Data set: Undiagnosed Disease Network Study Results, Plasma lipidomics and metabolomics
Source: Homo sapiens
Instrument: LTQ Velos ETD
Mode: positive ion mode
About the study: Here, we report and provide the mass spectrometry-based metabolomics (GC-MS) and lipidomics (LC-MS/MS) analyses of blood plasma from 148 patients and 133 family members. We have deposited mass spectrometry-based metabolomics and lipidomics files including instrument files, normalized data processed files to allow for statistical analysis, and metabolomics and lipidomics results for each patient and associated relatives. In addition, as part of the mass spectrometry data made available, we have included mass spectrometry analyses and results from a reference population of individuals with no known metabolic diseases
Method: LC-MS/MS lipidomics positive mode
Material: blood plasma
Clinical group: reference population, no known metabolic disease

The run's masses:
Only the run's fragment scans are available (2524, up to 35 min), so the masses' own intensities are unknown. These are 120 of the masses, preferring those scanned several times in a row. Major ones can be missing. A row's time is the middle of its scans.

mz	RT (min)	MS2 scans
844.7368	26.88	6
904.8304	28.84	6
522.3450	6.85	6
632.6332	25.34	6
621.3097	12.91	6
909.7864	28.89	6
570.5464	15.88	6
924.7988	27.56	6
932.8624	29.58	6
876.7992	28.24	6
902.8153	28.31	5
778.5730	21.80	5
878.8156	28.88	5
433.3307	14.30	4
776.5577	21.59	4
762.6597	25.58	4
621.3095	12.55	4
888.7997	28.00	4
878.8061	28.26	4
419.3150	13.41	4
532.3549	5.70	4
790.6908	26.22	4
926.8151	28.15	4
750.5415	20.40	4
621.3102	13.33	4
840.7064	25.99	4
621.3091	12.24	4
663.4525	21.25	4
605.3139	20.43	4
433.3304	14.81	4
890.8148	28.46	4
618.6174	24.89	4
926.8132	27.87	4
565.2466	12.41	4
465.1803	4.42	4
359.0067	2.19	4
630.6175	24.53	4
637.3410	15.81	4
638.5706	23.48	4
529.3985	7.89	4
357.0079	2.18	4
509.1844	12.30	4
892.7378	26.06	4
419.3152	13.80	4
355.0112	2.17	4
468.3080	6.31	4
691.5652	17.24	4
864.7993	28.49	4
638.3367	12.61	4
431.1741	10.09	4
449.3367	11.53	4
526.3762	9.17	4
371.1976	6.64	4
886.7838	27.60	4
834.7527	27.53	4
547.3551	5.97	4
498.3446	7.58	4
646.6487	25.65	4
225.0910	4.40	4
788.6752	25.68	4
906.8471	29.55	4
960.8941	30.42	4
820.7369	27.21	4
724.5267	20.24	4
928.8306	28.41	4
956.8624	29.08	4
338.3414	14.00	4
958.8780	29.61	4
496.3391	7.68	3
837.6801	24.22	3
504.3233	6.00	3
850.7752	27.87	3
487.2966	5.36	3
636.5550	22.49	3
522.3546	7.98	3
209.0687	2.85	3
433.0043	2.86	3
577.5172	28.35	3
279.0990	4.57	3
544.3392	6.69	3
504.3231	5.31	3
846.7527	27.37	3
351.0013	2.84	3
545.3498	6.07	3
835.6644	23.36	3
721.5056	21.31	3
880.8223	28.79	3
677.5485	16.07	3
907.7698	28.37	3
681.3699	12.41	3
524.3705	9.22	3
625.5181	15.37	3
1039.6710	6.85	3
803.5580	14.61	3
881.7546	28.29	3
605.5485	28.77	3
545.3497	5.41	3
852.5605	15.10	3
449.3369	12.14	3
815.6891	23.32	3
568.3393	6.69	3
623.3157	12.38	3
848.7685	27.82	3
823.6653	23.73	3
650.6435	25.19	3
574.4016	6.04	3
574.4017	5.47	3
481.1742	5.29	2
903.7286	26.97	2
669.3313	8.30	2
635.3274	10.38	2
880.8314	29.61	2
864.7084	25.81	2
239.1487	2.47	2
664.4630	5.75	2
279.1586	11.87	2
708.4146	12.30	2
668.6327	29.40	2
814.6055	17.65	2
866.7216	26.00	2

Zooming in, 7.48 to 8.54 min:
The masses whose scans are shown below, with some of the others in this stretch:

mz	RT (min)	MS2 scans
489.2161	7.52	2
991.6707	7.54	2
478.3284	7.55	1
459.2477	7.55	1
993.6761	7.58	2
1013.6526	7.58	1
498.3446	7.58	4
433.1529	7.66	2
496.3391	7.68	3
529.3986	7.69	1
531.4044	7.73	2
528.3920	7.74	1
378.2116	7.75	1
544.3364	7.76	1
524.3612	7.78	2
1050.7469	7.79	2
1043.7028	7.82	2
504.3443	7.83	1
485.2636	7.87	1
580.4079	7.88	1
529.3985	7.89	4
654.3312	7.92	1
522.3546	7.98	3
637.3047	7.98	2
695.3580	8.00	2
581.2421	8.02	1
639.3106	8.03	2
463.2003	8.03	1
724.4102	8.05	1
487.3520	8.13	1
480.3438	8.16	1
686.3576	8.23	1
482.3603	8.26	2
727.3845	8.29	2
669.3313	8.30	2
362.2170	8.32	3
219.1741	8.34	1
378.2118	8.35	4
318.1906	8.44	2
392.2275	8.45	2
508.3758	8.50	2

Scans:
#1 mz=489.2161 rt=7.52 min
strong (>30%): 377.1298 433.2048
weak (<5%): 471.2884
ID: Candidate ion formulas, none certain: C32H29N2O3+ 0.39.

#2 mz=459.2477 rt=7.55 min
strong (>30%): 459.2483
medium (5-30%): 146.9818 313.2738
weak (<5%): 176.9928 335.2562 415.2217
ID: Fragment formulas: 415.2217 C19H37NaO6P+, 313.2738 C19H37O3+, 146.9818 C2H5NaO4P+. [M+Na]+ of C21H41O7P; a weak lead is C=COP(=O)(O)OCC(O)COC(=O)CCCCCCCCCCCCCCC or something close to it. Class: Glycerophospholipids.
Candidates for C21H41O7P [M+Na]+, with the chance of each: C=COP(=O)(O)OCC(O)COC(=O)CCCCCCCCCCCCCCC (0.25) | CCCCCCCCCCCCCCCC(=O)OCC(O)COP1(=O)OCCO1 (in silico) (0.10) | none of these (0.65)

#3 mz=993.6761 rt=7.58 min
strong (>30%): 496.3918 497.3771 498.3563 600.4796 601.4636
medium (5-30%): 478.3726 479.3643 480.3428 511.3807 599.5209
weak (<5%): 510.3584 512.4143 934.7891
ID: Best ion formula, uncertain: C48H101N2O14P2+. The selected precursor is its M+2 isotope peak.

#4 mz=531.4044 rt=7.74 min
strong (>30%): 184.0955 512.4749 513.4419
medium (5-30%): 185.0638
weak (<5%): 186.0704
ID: Best ion formula, uncertain: C33H55O5+. This scan alone may not settle the call. Some main peaks are unassigned, so the spectrum may be mixed.

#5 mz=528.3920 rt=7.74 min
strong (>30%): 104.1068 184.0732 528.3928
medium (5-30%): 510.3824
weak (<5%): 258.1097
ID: Losses from the precursor: H2O to 510.3824. By mass alone: 104.1068 C5H14NO+. Often a marker: 104.1068 (choline); isomers are possible. Candidate ion formulas, none certain: C28H55N3O4P+ 0.11.

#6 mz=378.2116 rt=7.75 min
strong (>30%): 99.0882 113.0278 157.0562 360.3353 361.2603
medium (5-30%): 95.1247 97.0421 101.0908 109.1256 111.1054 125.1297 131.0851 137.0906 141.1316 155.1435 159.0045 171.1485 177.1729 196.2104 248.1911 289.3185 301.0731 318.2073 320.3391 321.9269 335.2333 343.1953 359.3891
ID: By mass alone: 155.1435 C10H19O+, 131.0851 C10H11+.

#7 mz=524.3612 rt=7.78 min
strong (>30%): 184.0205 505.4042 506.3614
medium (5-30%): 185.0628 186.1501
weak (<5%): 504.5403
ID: The ion is C26H53NO7P+. The selected precursor is its M+2 isotope peak.

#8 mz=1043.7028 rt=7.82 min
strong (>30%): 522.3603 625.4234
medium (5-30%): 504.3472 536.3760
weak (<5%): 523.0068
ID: Best ion formula, uncertain: C52H105N2O14P2+. This scan alone may not settle the call. Some main peaks are unassigned, so the spectrum may be mixed.

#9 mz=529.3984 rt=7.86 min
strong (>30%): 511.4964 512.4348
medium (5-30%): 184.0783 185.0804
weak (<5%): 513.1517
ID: Best ion formula, uncertain: C32H53N2O4+. Some main peaks are unassigned, so the spectrum may be mixed.

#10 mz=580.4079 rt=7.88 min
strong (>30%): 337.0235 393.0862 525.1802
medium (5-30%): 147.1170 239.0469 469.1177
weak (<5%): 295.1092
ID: Best ion formula, uncertain: C28H59N3O7P+. This scan alone may not settle the call. Some main peaks are unassigned, so the spectrum may be mixed.

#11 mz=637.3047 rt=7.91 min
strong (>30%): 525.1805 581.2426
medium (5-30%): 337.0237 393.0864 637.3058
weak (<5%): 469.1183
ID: Losses from the precursor: C4H8 to 581.2426. Best ion formula, uncertain: C33H51O8P2+. This ion alone may not settle the call.

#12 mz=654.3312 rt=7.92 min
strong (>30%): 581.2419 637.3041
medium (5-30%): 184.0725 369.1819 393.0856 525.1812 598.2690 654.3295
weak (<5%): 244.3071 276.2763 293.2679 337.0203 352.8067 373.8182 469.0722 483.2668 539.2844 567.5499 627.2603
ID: Losses from the precursor: NH3 to 637.3041, C4H8 to 598.2690. Best ion formula, uncertain: C33H54NO8P2+.

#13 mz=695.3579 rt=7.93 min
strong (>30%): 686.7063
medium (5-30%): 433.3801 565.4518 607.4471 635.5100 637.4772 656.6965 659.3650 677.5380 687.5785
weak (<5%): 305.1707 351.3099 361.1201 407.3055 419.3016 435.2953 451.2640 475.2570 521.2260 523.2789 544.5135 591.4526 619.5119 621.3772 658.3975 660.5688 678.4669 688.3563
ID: Best ion formula, uncertain: C35H57N2O8P2+. This ion alone may not settle the call. Some main peaks are unassigned, so the spectrum may be mixed.

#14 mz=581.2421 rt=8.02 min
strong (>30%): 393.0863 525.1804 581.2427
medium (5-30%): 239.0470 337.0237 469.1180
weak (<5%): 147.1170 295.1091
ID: Losses from the precursor: C4H8 to 525.1804. By mass alone: 147.1170 C11H15+.

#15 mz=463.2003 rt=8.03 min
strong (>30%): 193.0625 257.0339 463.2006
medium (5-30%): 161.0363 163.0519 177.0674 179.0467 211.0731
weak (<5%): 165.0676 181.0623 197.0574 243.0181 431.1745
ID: Candidate ion formulas, none certain: C21H37O7P2+ 0.38.

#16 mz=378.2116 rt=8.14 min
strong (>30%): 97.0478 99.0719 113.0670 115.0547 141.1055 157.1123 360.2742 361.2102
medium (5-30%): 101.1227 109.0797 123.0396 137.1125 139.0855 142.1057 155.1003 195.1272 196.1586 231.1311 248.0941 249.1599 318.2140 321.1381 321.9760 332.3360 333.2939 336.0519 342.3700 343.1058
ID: By mass alone: 115.0547 C9H7+.

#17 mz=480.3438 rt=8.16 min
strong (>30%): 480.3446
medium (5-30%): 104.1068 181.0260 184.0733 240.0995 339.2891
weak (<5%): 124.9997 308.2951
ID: Likely formula C24H50NO6P ([M+H]+, ion C24H51NO6P+). Class: Glycerophospholipids.

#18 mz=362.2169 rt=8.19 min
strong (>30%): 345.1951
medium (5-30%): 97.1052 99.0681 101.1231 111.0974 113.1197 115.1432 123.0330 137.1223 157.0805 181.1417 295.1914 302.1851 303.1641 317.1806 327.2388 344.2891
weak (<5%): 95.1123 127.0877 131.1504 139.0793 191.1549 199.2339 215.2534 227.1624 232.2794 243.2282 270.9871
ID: The ion is C17H32NO7+. This scan alone may not settle the call.

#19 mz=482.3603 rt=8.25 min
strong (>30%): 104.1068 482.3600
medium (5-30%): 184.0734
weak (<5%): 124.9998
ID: Likely the lipid LPC O-16:0 (C24H52NO6P, [M+H]+).

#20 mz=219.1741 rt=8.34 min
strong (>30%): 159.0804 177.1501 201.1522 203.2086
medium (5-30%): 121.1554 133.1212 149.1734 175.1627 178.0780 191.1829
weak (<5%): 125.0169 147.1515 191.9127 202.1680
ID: Best ion formula, uncertain: C15H23O+. This scan alone may not settle the call.

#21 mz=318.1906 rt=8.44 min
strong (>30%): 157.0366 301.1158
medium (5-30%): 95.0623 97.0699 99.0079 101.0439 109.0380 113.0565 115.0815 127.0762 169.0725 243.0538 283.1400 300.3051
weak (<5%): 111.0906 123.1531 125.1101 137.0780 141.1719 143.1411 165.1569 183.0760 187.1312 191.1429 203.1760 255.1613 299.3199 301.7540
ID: The ion is C15H28NO6+. This scan alone may not settle the call. Some main peaks are unassigned, so the spectrum may be mixed.

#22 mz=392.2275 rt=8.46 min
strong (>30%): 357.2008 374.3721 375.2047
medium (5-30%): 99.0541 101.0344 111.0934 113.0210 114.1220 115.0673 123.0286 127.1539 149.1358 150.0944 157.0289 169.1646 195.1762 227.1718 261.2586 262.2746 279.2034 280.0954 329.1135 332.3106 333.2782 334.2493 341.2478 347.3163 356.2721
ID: Best ion formula, uncertain: C18H34NO8+. This scan alone may not settle the call.

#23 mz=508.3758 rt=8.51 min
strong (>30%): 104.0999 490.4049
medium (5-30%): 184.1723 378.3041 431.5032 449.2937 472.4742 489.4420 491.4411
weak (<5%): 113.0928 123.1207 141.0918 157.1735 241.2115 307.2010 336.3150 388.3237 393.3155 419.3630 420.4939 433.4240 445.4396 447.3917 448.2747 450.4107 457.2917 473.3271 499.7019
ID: Best ion formula, uncertain: C26H55NO6P+.

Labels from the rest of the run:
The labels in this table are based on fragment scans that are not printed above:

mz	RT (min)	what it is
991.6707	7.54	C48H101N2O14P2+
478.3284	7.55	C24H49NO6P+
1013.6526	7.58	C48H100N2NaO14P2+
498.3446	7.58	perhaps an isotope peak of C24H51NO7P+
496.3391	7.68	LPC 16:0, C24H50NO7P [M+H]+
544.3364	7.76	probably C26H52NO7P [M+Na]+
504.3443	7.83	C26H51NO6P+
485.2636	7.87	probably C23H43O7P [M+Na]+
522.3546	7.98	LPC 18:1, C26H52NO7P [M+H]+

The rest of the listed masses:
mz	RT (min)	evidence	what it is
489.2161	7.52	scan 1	unknown
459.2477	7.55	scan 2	tentatively C=COP(=O)(O)OCC(O)COC(=O)CCCCCCCCCCCCCCC or an isomer, C21H41O7P [M+Na]+
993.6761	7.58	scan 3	perhaps an isotope peak of C48H101N2O14P2+
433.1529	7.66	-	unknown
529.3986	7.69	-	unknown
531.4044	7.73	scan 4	tentatively C33H55O5+ (the spectrum may be mixed)
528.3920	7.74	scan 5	unknown
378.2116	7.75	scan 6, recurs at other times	unknown (perhaps background, or a peak's tail)
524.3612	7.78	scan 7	perhaps an isotope peak of C26H53NO7P+
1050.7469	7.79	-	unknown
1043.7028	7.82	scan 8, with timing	probably [2M+H]+ of the molecule that gives 544.3364 (C26H52NO7P)
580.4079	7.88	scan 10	tentatively C28H59N3O7P+ (the spectrum may be mixed)
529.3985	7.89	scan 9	tentatively C32H53N2O4+ (the spectrum may be mixed)
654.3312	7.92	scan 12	tentatively C33H54NO8P2+
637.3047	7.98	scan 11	tentatively C33H51O8P2+
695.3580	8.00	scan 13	tentatively C35H57N2O8P2+ (the spectrum may be mixed)
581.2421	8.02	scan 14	unknown
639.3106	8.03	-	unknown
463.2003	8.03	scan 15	unknown
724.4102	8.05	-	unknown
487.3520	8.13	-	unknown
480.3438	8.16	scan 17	probably C24H50NO6P [M+H]+
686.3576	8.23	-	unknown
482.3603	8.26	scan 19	likely LPC O-16:0, C24H52NO6P [M+H]+
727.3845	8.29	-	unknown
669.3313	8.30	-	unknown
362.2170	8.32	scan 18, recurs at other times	probably C17H32NO7+ (perhaps background, or a peak's tail)
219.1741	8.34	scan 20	tentatively C15H23O+
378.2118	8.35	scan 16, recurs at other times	unknown (perhaps background, or a peak's tail)
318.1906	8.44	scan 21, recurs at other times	probably C15H28NO6+ (the spectrum may be mixed) (perhaps background, or a peak's tail)
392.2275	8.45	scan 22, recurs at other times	tentatively C18H34NO8+ (perhaps background, or a peak's tail)
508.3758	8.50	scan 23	tentatively C26H55NO6P+

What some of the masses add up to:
- At 7.76 min, 2 masses probably come from one molecule, C26H52NO7P: 544.3364 [M+Na]+ and 1043.7028 [2M+H]+.